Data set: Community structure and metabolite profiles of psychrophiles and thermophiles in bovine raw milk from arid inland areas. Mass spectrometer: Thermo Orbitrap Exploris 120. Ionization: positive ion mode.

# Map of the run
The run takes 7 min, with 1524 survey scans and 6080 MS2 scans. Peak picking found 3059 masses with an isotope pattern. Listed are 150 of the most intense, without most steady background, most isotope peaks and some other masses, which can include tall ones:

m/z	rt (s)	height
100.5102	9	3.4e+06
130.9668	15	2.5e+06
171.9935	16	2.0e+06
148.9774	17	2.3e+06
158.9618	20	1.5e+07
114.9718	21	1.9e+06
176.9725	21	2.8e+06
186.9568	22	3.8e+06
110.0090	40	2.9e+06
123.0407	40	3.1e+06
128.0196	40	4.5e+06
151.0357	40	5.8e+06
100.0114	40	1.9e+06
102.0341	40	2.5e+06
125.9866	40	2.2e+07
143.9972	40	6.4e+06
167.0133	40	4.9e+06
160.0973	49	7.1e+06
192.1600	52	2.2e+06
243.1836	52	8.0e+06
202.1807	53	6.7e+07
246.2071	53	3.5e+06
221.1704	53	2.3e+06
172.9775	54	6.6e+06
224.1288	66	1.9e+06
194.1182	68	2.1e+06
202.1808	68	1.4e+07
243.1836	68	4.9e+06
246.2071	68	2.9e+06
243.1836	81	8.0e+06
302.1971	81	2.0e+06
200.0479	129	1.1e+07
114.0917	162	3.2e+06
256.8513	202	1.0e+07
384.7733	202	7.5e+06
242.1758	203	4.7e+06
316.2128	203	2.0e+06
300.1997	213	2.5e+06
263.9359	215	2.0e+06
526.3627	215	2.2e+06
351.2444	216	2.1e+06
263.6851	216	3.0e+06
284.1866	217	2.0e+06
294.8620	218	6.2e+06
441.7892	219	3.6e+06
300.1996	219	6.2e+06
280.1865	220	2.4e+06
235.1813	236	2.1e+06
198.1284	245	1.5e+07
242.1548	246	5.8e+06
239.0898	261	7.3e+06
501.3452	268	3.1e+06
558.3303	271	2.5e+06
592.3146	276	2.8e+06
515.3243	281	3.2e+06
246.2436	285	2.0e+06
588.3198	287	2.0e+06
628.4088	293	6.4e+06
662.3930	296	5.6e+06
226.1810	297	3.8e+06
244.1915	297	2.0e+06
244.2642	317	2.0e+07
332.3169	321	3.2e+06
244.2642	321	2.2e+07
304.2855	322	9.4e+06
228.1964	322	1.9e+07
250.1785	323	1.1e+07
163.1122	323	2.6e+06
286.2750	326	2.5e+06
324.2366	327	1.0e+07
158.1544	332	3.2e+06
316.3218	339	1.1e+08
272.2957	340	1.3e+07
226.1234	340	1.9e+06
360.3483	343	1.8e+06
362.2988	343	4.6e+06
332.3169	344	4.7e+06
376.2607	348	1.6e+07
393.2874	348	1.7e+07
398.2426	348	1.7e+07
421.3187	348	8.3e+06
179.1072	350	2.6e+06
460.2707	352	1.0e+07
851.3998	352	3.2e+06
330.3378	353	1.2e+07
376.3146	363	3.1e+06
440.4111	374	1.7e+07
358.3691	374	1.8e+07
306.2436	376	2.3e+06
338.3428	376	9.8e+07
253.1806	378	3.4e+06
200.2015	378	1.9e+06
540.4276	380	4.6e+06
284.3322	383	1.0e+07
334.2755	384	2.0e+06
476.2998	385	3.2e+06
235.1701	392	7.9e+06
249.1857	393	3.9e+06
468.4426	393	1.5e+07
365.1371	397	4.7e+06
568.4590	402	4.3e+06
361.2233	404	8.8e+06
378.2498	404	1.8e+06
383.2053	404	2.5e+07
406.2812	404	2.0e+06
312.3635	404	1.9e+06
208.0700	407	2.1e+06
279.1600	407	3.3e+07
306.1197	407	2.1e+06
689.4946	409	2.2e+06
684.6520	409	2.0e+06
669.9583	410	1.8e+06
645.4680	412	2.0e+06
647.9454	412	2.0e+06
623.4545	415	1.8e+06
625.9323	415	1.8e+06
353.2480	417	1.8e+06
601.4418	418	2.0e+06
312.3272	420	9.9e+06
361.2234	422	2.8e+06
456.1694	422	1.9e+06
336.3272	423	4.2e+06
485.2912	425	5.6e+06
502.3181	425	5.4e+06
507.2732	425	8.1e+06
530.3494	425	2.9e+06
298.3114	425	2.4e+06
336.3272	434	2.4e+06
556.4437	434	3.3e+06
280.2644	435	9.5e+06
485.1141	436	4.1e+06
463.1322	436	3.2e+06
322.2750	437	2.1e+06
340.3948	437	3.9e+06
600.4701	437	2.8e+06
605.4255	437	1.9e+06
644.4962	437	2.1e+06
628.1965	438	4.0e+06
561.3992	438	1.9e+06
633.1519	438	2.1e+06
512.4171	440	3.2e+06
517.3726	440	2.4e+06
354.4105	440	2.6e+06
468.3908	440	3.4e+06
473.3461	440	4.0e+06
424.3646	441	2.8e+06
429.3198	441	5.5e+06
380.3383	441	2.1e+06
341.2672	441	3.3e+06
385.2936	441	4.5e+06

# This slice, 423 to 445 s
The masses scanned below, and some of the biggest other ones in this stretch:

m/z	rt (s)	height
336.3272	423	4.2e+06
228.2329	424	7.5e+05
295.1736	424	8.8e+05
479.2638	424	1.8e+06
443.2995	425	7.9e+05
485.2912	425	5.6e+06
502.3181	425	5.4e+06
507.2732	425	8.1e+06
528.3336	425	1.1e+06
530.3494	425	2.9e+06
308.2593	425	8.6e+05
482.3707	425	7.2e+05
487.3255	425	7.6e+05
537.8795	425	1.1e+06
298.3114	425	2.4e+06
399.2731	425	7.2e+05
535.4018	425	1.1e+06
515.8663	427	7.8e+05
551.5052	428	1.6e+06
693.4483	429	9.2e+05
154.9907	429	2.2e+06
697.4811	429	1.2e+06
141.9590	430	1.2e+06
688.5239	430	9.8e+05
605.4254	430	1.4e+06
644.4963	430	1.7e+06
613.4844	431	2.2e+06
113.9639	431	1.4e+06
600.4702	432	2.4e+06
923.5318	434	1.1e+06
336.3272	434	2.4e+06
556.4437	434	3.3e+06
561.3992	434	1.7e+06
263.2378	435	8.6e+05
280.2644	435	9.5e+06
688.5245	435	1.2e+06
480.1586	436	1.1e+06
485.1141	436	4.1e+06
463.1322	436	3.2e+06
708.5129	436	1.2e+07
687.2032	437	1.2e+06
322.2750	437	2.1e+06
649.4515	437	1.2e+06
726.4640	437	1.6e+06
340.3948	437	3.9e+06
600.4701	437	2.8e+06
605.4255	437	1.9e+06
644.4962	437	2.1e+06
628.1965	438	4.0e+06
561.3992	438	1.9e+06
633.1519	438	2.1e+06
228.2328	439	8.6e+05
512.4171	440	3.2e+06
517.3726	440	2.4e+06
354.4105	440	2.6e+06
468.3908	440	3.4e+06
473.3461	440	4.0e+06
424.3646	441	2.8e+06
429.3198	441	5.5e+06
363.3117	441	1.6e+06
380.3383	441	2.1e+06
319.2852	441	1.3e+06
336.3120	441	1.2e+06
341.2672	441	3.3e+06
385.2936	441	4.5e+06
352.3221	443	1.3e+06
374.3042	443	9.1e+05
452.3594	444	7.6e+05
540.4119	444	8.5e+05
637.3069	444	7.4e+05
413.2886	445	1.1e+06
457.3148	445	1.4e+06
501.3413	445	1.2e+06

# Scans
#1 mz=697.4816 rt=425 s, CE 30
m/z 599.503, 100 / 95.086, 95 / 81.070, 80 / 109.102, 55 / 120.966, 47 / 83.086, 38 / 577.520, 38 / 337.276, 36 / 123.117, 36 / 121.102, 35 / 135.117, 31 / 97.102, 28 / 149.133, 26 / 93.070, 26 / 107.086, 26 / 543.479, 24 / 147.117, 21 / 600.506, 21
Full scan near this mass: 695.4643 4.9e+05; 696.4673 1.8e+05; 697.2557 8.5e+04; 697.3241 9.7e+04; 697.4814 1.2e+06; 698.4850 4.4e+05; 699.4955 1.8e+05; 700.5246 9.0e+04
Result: The ion is C39H70O8P+. (p = 0.96). Class: Glycerophospholipids.
Peak formulas, by exact mass: m/z 81.070 C6H9+ | m/z 83.086 C6H11+ | m/z 93.070 C7H9+ | m/z 95.086 C7H11+ | m/z 97.102 C7H13+ | m/z 107.086 C8H11+ | m/z 109.102 C8H13+ | m/z 121.102 C9H13+ | m/z 123.117 C9H15+ | m/z 135.117 C10H15+ | m/z 147.117 C11H15+ | m/z 149.133 C11H17+ | m/z 543.479 C36H63O3+ | m/z 577.520 C37H69O4+

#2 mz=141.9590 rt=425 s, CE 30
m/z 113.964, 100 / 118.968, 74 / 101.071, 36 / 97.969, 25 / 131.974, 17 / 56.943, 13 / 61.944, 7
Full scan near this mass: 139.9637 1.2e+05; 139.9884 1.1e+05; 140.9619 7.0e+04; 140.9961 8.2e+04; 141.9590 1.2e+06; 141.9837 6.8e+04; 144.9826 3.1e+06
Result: Reads as inorganic or metal-containing ion. (p = 0.80)

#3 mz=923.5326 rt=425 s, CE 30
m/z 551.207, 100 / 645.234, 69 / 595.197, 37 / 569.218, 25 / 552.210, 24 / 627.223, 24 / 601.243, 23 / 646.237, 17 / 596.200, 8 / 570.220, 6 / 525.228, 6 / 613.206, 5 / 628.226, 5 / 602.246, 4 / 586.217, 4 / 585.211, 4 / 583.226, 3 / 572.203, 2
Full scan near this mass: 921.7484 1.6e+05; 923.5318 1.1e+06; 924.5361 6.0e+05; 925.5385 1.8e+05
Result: Ion formula probably C55H72N4NaO7+. (p = 0.62).
Peak formulas, by exact mass: m/z 569.218 C33H30N4NaO4+ | m/z 585.211 C33H30N4NaO5+ | m/z 595.197 C34H28N4NaO5+ | m/z 601.243 C34H34N4NaO5+ | m/z 613.206 C34H30N4NaO6+ | m/z 627.223 C35H32N4NaO6+ | m/z 645.234 C35H34N4NaO7+

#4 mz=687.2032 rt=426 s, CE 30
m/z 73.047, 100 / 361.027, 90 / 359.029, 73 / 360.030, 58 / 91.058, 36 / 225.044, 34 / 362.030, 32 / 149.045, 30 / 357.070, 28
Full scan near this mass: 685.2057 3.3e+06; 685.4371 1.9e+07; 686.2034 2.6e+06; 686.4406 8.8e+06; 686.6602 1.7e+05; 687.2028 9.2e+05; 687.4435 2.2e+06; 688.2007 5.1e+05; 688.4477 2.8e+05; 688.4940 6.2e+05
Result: Reads as siloxane background ion. (p = 0.95) The spectrum may be mixed.

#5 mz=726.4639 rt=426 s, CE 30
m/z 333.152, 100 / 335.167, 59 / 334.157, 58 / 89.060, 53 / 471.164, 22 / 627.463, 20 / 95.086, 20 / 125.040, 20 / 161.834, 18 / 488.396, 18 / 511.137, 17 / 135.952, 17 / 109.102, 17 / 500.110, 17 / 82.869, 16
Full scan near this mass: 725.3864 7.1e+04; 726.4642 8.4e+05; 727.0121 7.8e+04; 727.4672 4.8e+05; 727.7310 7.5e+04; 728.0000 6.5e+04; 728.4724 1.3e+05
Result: Small ions: 109.102 C8H13+, 95.086 C7H11+, 89.060 C4H9O2+. Possible markers: 89.060 (polyethylene glycol unit). No formula scored well. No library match.

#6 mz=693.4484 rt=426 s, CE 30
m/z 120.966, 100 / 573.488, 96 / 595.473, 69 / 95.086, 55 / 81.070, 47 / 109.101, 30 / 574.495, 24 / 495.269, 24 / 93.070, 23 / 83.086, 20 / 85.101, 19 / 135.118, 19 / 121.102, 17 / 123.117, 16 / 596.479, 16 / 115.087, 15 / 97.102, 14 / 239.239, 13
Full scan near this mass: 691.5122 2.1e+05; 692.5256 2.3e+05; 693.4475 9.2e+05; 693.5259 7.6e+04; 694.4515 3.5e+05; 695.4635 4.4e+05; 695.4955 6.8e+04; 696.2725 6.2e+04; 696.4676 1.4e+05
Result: The ion is C37H67NaO8P+. (p = 0.98). Class: Glycerophospholipids.
Peak formulas, by exact mass: m/z 81.070 C6H9+ | m/z 83.086 C6H11+ | m/z 85.101 C6H13+ | m/z 93.070 C7H9+ | m/z 95.086 C7H11+ | m/z 97.102 C7H13+ | m/z 109.101 C8H13+ | m/z 121.102 C9H13+ | m/z 123.117 C9H15+ | m/z 135.118 C10H15+ | m/z 573.488 C35H66NaO4+ | m/z 595.473 C37H64NaO4+ (loss of H3PO4)

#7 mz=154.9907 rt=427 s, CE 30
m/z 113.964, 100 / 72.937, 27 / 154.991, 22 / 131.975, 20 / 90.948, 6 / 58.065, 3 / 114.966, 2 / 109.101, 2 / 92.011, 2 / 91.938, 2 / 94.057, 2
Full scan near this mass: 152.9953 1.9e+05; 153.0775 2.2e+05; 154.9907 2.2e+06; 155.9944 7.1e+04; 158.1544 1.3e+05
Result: Reads as inorganic or metal-containing ion. (p = 0.80)

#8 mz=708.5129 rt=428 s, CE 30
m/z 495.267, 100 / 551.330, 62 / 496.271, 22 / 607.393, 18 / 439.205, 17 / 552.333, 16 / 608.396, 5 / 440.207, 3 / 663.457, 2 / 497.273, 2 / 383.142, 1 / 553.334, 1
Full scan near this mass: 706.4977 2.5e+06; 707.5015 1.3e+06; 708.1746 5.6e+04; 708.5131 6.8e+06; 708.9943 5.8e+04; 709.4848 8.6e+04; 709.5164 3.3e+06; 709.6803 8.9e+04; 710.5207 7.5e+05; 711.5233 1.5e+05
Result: Tentative formulas, best first: C44H71NO4P+ 0.13. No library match.

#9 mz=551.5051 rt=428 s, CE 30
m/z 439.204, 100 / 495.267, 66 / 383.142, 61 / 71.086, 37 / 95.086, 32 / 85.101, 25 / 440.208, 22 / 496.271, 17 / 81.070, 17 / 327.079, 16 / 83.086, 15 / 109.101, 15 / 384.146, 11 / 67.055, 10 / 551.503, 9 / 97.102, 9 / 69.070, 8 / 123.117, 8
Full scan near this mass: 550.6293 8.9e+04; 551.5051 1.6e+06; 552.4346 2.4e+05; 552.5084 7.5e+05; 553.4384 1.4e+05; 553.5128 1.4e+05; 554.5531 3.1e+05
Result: The ion is C35H67O4+. Some main peaks are unassigned, so the spectrum may be mixed.

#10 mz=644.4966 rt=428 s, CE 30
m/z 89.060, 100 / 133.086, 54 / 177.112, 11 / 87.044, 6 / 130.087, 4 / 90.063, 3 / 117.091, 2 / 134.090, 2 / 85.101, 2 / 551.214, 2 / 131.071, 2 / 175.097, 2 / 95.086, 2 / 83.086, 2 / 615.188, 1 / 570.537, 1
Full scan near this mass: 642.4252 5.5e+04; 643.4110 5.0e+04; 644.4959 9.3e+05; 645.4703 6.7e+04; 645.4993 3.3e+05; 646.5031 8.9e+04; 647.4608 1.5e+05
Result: Ion C32H70NO11+, likely [M+NH4]+ of C32H66O11; structure open. (p = 0.88). Class: Organooxygen compounds.
Possible structures for C32H66O11 [M+NH4]+ (probability): CCCCCCCCCCCCOCCOCCOCCOCCOCCOCCOCCOCCOCCOCCO 37% | CC(C)CC(C)CC(CC(C)C)OCCOCCOCCOCCOCCOCCOCCOCCOCCOCCO 6% | CCCCCCCCCCC(C)OCCOCCOCCOCCOCCOCCOCCOCCOCCOCCO (in silico) 4% | not listed 53%
Peak formulas, by exact mass: m/z 87.044 C4H7O2+ | m/z 89.060 C4H9O2+ | m/z 133.086 C6H13O3+ | m/z 177.112 C8H17O4+

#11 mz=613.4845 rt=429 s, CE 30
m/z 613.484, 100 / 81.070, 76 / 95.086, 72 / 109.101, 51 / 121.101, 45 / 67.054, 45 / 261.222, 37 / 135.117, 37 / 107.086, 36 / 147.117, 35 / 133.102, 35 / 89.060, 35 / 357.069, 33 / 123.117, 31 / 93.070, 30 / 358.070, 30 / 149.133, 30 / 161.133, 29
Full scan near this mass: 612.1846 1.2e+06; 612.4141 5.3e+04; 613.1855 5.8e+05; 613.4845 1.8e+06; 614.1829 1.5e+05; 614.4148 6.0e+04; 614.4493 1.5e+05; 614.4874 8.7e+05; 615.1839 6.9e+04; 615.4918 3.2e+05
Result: Ion formula probably C39H65O5+.
Peak formulas, by exact mass: m/z 67.054 C5H7+ | m/z 81.070 C6H9+ | m/z 93.070 C7H9+ | m/z 95.086 C7H11+ | m/z 107.086 C8H11+ | m/z 109.101 C8H13+ | m/z 121.101 C9H13+ | m/z 123.117 C9H15+ | m/z 133.102 C10H13+ | m/z 135.117 C10H15+ | m/z 147.117 C11H15+ | m/z 149.133 C11H17+ | m/z 161.133 C12H17+ | m/z 261.222 C18H29O+ | m/z 613.484 C39H65O5+ (precursor)

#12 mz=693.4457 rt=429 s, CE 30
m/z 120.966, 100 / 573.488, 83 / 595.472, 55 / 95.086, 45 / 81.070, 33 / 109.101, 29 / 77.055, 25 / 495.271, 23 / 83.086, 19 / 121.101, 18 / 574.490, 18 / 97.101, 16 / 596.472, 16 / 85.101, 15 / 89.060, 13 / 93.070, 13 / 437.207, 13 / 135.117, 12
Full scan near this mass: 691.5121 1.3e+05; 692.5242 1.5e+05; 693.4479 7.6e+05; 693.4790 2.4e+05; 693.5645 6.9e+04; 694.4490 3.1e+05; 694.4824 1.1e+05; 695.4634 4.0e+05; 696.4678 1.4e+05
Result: The ion is C37H67NaO8P+. (p = 0.98). Class: Glycerophospholipids.
Peak formulas, by exact mass: m/z 81.070 C6H9+ | m/z 83.086 C6H11+ | m/z 85.101 C6H13+ | m/z 93.070 C7H9+ | m/z 95.086 C7H11+ | m/z 97.101 C7H13+ | m/z 109.101 C8H13+ | m/z 121.101 C9H13+ | m/z 135.117 C10H15+ | m/z 437.207 C21H35NaO6P+ | m/z 573.488 C35H66NaO4+ | m/z 595.472 C37H64NaO4+ (loss of H3PO4)

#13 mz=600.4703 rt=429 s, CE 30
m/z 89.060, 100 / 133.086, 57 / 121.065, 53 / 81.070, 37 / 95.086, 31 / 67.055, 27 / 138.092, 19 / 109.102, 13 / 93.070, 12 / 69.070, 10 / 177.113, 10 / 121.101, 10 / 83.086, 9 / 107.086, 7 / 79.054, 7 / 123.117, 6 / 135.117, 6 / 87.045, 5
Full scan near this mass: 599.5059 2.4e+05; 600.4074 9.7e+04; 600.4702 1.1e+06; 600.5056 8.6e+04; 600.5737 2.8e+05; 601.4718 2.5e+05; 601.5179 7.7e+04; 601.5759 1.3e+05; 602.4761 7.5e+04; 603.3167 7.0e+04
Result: [M+NH4]+ of C30H62O10; probably Polidocanol, CCCCCCCCCCCCOCCOCCOCCOCCOCCOCCOCCOCCOCCO or a near isomer. (p = 0.90).
Possible structures for C30H62O10 [M+NH4]+ (probability): Polidocanol, CCCCCCCCCCCCOCCOCCOCCOCCOCCOCCOCCOCCOCCO 46% | not listed 54%
Peak formulas, by exact mass: m/z 67.055 C5H7+ | m/z 69.070 C5H9+ | m/z 79.054 C6H7+ | m/z 81.070 C6H9+ | m/z 83.086 C6H11+ | m/z 87.045 C4H7O2+ | m/z 89.060 C4H9O2+ | m/z 93.070 C7H9+ | m/z 95.086 C7H11+ | m/z 107.086 C8H11+ | m/z 109.102 C8H13+ | m/z 121.065 C8H9O+ | m/z 121.101 C9H13+ | m/z 123.117 C9H15+ | m/z 133.086 C6H13O3+ | m/z 135.117 C10H15+ | m/z 177.113 C8H17O4+

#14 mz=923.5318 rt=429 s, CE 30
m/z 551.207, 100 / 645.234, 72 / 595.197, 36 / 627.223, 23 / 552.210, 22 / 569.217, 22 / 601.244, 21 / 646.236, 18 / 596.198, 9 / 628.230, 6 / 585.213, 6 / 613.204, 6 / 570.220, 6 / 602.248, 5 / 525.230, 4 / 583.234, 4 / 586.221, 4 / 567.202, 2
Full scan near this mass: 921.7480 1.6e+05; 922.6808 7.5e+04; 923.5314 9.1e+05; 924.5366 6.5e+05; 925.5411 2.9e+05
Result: Ion formula probably C55H72N4NaO7+. (p = 0.62).
Peak formulas, by exact mass: m/z 569.217 C33H30N4NaO4+ | m/z 585.213 C33H30N4NaO5+ | m/z 595.197 C34H28N4NaO5+ | m/z 601.244 C34H34N4NaO5+ | m/z 627.223 C35H32N4NaO6+ | m/z 645.234 C35H34N4NaO7+

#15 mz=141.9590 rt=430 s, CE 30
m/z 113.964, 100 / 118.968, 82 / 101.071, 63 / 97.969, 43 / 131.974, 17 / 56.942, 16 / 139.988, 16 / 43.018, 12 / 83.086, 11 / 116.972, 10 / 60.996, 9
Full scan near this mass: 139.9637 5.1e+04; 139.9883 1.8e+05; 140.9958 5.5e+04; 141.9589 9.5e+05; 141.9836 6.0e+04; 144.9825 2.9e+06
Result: Reads as inorganic or metal-containing ion. (p = 0.80)

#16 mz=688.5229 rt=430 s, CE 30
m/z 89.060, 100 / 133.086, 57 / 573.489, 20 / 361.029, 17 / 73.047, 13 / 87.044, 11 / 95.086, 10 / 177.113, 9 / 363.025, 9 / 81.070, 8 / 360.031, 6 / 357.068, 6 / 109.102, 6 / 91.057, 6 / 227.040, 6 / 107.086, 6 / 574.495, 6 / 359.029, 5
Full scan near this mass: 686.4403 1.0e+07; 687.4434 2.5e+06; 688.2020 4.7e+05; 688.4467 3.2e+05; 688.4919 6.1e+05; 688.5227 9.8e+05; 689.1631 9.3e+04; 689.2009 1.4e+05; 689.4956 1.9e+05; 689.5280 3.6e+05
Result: Ion C34H74NO12+, likely [M+NH4]+ of C34H70O12; structure open. (p = 0.75) The spectrum may be mixed.
Possible structures for C34H70O12 [M+NH4]+ (probability): CCCCCCCCCCCCOCCOCCOCCOCCOCCOCCOCCOCCOCCOCCOCCO 18% | not listed 82%
Peak formulas, by exact mass: m/z 81.070 C6H9+ | m/z 87.044 C4H7O2+ | m/z 89.060 C4H9O2+ | m/z 95.086 C7H11+ | m/z 107.086 C8H11+ | m/z 109.102 C8H13+ | m/z 133.086 C6H13O3+ | m/z 177.113 C8H17O4+ | m/z 227.040 C6H11O9+

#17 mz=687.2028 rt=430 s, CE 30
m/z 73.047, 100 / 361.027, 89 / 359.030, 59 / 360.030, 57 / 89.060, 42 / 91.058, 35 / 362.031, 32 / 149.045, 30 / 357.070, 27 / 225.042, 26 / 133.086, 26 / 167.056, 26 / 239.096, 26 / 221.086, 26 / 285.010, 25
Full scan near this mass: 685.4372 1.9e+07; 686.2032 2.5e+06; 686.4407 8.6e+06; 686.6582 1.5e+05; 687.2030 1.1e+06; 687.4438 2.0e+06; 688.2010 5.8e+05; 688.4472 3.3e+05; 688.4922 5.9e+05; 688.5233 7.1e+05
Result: Reads as siloxane background ion. (p = 0.95) The spectrum may be mixed.

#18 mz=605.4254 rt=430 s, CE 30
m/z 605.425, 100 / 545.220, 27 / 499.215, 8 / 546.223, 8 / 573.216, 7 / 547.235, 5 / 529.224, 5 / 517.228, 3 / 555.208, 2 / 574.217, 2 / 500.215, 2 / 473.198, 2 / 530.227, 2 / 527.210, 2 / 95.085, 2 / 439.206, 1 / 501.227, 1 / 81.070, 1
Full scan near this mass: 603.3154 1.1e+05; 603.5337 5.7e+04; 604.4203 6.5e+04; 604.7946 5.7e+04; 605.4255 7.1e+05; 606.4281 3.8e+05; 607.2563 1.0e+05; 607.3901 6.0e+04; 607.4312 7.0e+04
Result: Ion formula probably C30H62NaO10+. Another ion of the same compound would help confirm this.

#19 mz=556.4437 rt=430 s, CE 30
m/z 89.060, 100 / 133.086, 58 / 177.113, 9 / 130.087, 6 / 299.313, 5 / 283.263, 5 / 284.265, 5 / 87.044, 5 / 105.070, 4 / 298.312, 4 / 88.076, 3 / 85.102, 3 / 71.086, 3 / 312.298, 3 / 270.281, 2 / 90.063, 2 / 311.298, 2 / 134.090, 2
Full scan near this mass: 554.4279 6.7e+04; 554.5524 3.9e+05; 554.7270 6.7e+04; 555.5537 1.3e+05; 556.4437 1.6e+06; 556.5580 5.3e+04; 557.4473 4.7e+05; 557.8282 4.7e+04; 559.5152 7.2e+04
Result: [M+NH4]+ of C28H58O9; probably Octaethylene glycol monododecyl ether, CCCCCCCCCCCCOCCOCCOCCOCCOCCOCCOCCOCCO or a near isomer. (p = 0.74). Class: Organooxygen compounds.
Peak formulas, by exact mass: m/z 87.044 C4H7O2+ | m/z 89.060 C4H9O2+ | m/z 105.070 C8H9+ | m/z 133.086 C6H13O3+ | m/z 177.113 C8H17O4+ | m/z 283.263 C18H35O2+

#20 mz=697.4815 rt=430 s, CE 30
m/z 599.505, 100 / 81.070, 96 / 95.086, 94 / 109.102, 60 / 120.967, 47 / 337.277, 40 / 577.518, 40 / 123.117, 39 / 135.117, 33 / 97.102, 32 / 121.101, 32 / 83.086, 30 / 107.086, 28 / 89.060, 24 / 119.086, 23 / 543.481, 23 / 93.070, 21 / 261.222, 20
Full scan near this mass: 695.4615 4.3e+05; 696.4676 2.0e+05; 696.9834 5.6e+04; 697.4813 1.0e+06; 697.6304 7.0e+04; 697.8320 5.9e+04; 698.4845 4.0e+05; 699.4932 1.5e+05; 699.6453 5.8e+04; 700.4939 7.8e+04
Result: A weak lead: PA 36:4, C39H69O8P, [M+H]+. (p = 0.55).
Peak formulas, by exact mass: m/z 81.070 C6H9+ | m/z 83.086 C6H11+ | m/z 93.070 C7H9+ | m/z 95.086 C7H11+ | m/z 97.102 C7H13+ | m/z 107.086 C8H11+ | m/z 109.102 C8H13+ | m/z 119.086 C9H11+ | m/z 121.101 C9H13+ | m/z 123.117 C9H15+ | m/z 135.117 C10H15+ | m/z 261.222 C18H29O+ | m/z 599.505 C39H67O4+ (loss of H3PO4)

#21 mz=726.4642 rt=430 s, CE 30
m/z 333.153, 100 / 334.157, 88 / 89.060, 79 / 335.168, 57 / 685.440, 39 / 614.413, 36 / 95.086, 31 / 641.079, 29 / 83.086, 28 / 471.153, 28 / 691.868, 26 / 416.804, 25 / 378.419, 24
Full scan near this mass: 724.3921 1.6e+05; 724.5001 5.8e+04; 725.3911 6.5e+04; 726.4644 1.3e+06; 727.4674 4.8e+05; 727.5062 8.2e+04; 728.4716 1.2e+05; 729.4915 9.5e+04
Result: Small ions: 95.086 C7H11+, 89.060 C4H9O2+, 83.086 C6H11+. Possible markers: 89.060 (polyethylene glycol unit). Tentative formulas, best first: C35H68NO14+ 0.21. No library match.

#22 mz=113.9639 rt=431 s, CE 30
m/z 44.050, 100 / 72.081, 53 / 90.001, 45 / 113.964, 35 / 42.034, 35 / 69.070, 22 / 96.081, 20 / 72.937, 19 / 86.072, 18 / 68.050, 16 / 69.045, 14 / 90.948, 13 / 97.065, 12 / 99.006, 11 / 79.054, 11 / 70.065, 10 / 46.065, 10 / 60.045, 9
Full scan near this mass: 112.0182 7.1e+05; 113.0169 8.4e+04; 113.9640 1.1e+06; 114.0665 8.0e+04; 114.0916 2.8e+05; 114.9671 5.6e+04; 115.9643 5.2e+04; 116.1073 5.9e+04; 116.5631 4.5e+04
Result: No formula scored well. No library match.

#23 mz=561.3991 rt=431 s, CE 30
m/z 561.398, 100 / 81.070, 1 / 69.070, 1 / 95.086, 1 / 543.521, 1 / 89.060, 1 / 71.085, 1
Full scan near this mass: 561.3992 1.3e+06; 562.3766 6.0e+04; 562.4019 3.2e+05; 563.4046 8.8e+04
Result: Elutes with scan 19, and the two masses fit one molecule, C28H58O9, as [M+NH4]+ there and [M+Na]+ here. Tentatively Octaethylene glycol monododecyl ether, CCCCCCCCCCCCOCCOCCOCCOCCOCCOCCOCCOCCO or a related isomer (C28H58O9, [M+Na]+). (p = 0.66). Class: Organooxygen compounds. Another ion of the same compound would help confirm this.
Peak formulas, by exact mass: m/z 69.070 C5H9+ | m/z 71.085 C5H11+ | m/z 81.070 C6H9+ | m/z 89.060 C4H9O2+ | m/z 95.086 C7H11+ | m/z 561.398 C28H58NaO9+ (precursor)

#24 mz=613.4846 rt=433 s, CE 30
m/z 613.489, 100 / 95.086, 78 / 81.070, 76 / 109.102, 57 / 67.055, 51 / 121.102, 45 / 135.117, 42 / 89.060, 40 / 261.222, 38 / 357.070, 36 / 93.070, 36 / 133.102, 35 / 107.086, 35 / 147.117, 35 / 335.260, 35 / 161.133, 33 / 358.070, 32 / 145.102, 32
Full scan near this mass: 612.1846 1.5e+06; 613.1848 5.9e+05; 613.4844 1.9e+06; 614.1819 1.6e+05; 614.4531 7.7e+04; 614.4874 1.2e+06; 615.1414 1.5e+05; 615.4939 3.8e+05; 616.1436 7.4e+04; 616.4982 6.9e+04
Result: C39H64O5, [M+H]+: DG 18:3_18:3 or an isomer (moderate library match). Belongs to diacylglycerol.
Peak formulas, by exact mass: m/z 67.055 C5H7+ | m/z 81.070 C6H9+ | m/z 93.070 C7H9+ | m/z 95.086 C7H11+ | m/z 107.086 C8H11+ | m/z 109.102 C8H13+ | m/z 121.102 C9H13+ | m/z 133.102 C10H13+ | m/z 135.117 C10H15+ | m/z 145.102 C11H13+ | m/z 147.117 C11H15+ | m/z 161.133 C12H17+ | m/z 261.222 C18H29O+ | m/z 613.489 C39H65O5+ (precursor)

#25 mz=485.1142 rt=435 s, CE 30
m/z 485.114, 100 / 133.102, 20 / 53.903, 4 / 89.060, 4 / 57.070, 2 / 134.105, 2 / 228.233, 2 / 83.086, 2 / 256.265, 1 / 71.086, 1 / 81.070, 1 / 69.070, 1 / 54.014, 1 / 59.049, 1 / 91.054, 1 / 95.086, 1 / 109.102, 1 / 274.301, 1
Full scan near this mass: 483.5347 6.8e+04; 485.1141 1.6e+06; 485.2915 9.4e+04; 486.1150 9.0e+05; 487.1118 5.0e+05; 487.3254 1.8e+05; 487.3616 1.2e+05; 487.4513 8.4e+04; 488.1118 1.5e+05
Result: Small ions: 133.102 C10H13+, 95.086 C7H11+, 91.054 C7H7+, 89.060 C4H9O2+, 83.086 C6H11+, 81.070 C6H9+, 71.086 C5H11+, 69.070 C5H9+, 59.049 C3H7O+, 57.070 C4H9+. Possible markers: 89.060 (polyethylene glycol unit). No formula scored well. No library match.

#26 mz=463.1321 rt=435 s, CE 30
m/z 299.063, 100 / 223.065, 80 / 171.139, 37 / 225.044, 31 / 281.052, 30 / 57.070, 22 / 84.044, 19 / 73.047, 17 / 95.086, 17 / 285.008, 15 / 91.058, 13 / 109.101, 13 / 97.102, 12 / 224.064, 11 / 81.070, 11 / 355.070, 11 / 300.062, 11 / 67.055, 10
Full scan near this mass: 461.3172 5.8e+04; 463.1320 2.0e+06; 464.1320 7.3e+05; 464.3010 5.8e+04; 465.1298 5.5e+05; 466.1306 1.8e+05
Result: Small ions: 171.139 C10H19O2+, 109.101 C8H13+, 97.102 C7H13+, 95.086 C7H11+, 84.044 C4H6NO+, 81.070 C6H9+, 67.055 C5H7+, 57.070 C4H9+. Possible markers: 84.044 (glutamate or glutamine fragment). No formula scored well. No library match.

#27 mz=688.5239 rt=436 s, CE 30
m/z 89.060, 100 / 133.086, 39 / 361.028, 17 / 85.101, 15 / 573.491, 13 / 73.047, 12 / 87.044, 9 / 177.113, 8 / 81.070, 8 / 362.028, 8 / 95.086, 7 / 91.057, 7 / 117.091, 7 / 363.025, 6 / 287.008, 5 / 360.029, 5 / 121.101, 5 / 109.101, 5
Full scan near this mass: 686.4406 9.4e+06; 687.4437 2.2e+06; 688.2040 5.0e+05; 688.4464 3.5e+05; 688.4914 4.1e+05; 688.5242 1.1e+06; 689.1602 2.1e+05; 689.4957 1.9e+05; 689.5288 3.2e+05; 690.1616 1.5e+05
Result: Ion formula probably C34H74NO12+. A better scan would help confirm this. (p = 0.71) The spectrum may be mixed.
Possible structures for C34H70O12 [M+NH4]+ (probability): CCCCCCCCCCCCOCCOCCOCCOCCOCCOCCOCCOCCOCCOCCOCCO 11% | not listed 89%
Peak formulas, by exact mass: m/z 81.070 C6H9+ | m/z 85.101 C6H13+ | m/z 87.044 C4H7O2+ | m/z 89.060 C4H9O2+ | m/z 95.086 C7H11+ | m/z 109.101 C8H13+ | m/z 117.091 C6H13O2+ | m/z 121.101 C9H13+ | m/z 133.086 C6H13O3+ | m/z 177.113 C8H17O4+

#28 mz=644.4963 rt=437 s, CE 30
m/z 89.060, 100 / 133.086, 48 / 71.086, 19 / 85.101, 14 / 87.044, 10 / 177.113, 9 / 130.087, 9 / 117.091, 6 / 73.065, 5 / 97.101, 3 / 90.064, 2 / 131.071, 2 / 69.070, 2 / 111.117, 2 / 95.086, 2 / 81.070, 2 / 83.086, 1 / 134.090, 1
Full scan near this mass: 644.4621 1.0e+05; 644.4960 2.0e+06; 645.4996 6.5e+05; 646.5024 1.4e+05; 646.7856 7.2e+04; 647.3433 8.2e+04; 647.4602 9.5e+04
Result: Tentatively CCCCCCCCCCCCOCCOCCOCCOCCOCCOCCOCCOCCOCCOCCO or a related isomer (C32H66O11, [M+NH4]+). (p = 0.52). Class: Organooxygen compounds.
Peak formulas, by exact mass: m/z 71.086 C5H11+ | m/z 73.065 C4H9O+ | m/z 85.101 C6H13+ | m/z 87.044 C4H7O2+ | m/z 89.060 C4H9O2+ | m/z 117.091 C6H13O2+ | m/z 133.086 C6H13O3+ | m/z 177.113 C8H17O4+

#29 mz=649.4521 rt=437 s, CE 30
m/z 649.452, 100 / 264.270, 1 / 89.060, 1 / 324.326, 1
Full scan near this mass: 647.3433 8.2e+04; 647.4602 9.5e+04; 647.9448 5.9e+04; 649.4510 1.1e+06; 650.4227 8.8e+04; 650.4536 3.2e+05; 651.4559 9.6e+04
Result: Elutes with scan 28, and together they fit one molecule, C32H66O11, as [M+NH4]+ there and [M+Na]+ here. So this ion is probably C32H66NaO11+.

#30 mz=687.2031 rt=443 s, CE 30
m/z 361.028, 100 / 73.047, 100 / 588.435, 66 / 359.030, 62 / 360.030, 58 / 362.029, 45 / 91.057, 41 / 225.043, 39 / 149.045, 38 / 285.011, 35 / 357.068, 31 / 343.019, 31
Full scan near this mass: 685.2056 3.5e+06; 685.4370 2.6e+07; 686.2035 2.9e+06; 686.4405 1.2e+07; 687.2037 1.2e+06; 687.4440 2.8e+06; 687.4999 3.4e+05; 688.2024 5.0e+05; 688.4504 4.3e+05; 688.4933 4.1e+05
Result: Reads as siloxane background ion. (p = 0.95) The spectrum may be mixed.

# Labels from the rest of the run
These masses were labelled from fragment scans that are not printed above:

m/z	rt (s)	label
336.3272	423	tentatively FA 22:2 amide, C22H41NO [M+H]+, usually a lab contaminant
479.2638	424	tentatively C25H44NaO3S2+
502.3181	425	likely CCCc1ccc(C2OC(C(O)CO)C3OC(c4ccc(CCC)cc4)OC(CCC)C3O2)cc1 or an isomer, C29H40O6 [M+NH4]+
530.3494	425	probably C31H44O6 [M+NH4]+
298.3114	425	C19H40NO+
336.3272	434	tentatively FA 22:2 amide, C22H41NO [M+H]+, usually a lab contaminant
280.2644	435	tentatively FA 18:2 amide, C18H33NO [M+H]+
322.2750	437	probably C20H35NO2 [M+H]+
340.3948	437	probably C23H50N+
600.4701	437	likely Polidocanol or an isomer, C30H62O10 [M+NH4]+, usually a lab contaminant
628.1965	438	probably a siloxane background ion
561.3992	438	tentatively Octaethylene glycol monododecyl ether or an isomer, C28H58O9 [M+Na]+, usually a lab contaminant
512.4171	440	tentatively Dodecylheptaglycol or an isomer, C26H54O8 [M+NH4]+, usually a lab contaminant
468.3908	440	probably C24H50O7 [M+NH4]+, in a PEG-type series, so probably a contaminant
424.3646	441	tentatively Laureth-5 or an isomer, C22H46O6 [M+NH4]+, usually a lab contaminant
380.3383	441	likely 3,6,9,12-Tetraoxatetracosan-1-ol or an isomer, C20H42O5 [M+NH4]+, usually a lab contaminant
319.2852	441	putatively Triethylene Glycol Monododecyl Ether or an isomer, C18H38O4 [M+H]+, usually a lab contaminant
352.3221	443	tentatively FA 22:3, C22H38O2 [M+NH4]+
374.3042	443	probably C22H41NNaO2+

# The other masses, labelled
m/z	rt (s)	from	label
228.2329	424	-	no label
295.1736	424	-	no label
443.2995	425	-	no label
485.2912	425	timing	probably [M+H]+ of the molecule that gives 502.3181 (C29H40O6)
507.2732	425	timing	probably [M+Na]+ of the molecule that gives 502.3181 (C29H40O6)
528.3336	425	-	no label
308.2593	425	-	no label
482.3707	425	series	probably an ethoxylated polymer, one of a series with steps of C2H4O
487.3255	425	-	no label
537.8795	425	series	probably an ethoxylated polymer, one of a series with steps of C2H4O
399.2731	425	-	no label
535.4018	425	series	probably an ethoxylated polymer, one of a series with steps of C2H4O
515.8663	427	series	probably an ethoxylated polymer, one of a series with steps of C2H4O
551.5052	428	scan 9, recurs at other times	probably C35H67O4+ (the spectrum may be mixed) (perhaps background, or a peak's tail)
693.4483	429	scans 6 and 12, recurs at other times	C37H67NaO8P+ (perhaps background, or a peak's tail)
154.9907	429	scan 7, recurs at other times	probably an inorganic or metal-containing ion (perhaps background, or a peak's tail)
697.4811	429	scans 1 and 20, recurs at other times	tentatively PA 36:4, C39H69O8P [M+H]+ (perhaps background, or a peak's tail)
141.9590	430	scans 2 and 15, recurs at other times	probably an inorganic or metal-containing ion (perhaps background, or a peak's tail)
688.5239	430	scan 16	probably C34H70O12 [M+NH4]+ (the spectrum may be mixed), in a PEG-type series, so probably a contaminant
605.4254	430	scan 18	tentatively C30H62NaO10+, in a PEG-type series, so probably a contaminant
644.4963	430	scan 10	probably C32H66O11 [M+NH4]+, in a PEG-type series, so probably a contaminant
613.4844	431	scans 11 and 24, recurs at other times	tentatively DG 18:3_18:3 or an isomer, C39H64O5 [M+H]+ (perhaps background, or a peak's tail)
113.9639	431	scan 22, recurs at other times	no label (perhaps background, or a peak's tail)
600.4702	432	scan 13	likely Polidocanol or an isomer, C30H62O10 [M+NH4]+, usually a lab contaminant
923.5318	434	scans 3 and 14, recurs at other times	tentatively C55H72N4NaO7+ (perhaps background, or a peak's tail)
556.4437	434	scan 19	likely Octaethylene glycol monododecyl ether or an isomer, C28H58O9 [M+NH4]+, usually a lab contaminant
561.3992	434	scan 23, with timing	probably [M+Na]+ of the molecule that gives 556.4437 (likely Octaethylene glycol monododecyl ether or an isomer), usually a lab contaminant
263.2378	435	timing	probably [M+H-NH3]+ of the molecule that gives 280.2644 (tentatively FA 18:2 amide)
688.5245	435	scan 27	tentatively C34H74NO12+ (the spectrum may be mixed), in a PEG-type series, so probably a contaminant
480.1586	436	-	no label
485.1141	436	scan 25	no label
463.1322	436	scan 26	no label
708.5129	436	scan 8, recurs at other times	no label (perhaps background, or a peak's tail)
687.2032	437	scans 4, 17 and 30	probably a siloxane background ion
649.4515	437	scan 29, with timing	probably [M+Na]+ of the molecule that gives 644.4962 (tentatively CCCCCCCCCCCCOCCOCCOCCOCCOCCOCCOCCOCCOCCOCCO or an isomer), usually a lab contaminant
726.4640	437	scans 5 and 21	no label
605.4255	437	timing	probably [M+Na]+ of the molecule that gives 600.4701 (likely Polidocanol or an isomer), usually a lab contaminant
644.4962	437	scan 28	tentatively CCCCCCCCCCCCOCCOCCOCCOCCOCCOCCOCCOCCOCCOCCO or an isomer, C32H66O11 [M+NH4]+, usually a lab contaminant
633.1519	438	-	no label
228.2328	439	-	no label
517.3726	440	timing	probably [M+Na]+ of the molecule that gives 512.4171 (tentatively Dodecylheptaglycol or an isomer), usually a lab contaminant
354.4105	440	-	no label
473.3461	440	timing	probably [M+Na]+ of the molecule that gives 468.3908 (C24H50O7), in a PEG-type series, so probably a contaminant
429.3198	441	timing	probably [M+Na]+ of the molecule that gives 424.3646 (tentatively Laureth-5 or an isomer), usually a lab contaminant
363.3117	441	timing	probably [M+H]+ of the molecule that gives 380.3383 (likely 3,6,9,12-Tetraoxatetracosan-1-ol or an isomer), usually a lab contaminant
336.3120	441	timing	probably [M+NH4]+ of the molecule that gives 319.2852 (putatively Triethylene Glycol Monododecyl Ether or an isomer), usually a lab contaminant
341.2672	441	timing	probably [M+Na]+ of the molecule that gives 319.2852 (putatively Triethylene Glycol Monododecyl Ether or an isomer), usually a lab contaminant
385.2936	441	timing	probably [M+Na]+ of the molecule that gives 380.3383 (likely 3,6,9,12-Tetraoxatetracosan-1-ol or an isomer), usually a lab contaminant
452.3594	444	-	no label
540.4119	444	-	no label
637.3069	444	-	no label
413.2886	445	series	probably an ethoxylated polymer, one of a series with steps of C2H4O
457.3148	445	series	probably an ethoxylated polymer, one of a series with steps of C2H4O
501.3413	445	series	probably an ethoxylated polymer, one of a series with steps of C2H4O

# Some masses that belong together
- At 425 s, 3 masses probably come from one molecule, likely CCCc1ccc(C2OC(C(O)CO)C3OC(c4ccc(CCC)cc4)OC(CCC)C3O2)cc1 or an isomer (C29H40O6): 502.3181 [M+NH4]+, 485.2912 [M+H]+ and 507.2732 [M+Na]+.
- At 434 s, 2 masses probably come from one molecule, likely Octaethylene glycol monododecyl ether or an isomer (C28H58O9), usually a lab contaminant: 556.4437 [M+NH4]+ and 561.3992 [M+Na]+.
- At 435 s, 2 masses probably come from one molecule, tentatively FA 18:2 amide (C18H33NO): 280.2644 [M+H]+ and 263.2378 [M+H-NH3]+.
- At 437 s, 2 masses probably come from one molecule, likely Polidocanol or an isomer (C30H62O10), usually a lab contaminant: 600.4701 [M+NH4]+ and 605.4255 [M+Na]+.
- At 437 s, 2 masses probably come from one molecule, tentatively CCCCCCCCCCCCOCCOCCOCCOCCOCCOCCOCCOCCOCCOCCO or an isomer (C32H66O11), usually a lab contaminant: 644.4962 [M+NH4]+ and 649.4515 [M+Na]+.
- At 440 s, 2 masses probably come from one molecule, tentatively Dodecylheptaglycol or an isomer (C26H54O8), usually a lab contaminant: 512.4171 [M+NH4]+ and 517.3726 [M+Na]+.
- At 440 s, 2 masses probably come from one molecule, C24H50O7, in a PEG-type series, so probably a contaminant: 468.3908 [M+NH4]+ and 473.3461 [M+Na]+.
- At 441 s, 2 masses probably come from one molecule, tentatively Laureth-5 or an isomer (C22H46O6), usually a lab contaminant: 424.3646 [M+NH4]+ and 429.3198 [M+Na]+.
- At 441 s, 3 masses probably come from one molecule, likely 3,6,9,12-Tetraoxatetracosan-1-ol or an isomer (C20H42O5), usually a lab contaminant: 380.3383 [M+NH4]+, 363.3117 [M+H]+ and 385.2936 [M+Na]+.
- At 441 s, 3 masses probably come from one molecule, putatively Triethylene Glycol Monododecyl Ether or an isomer (C18H38O4), usually a lab contaminant: 319.2852 [M+H]+, 341.2672 [M+Na]+ and 336.3120 [M+NH4]+.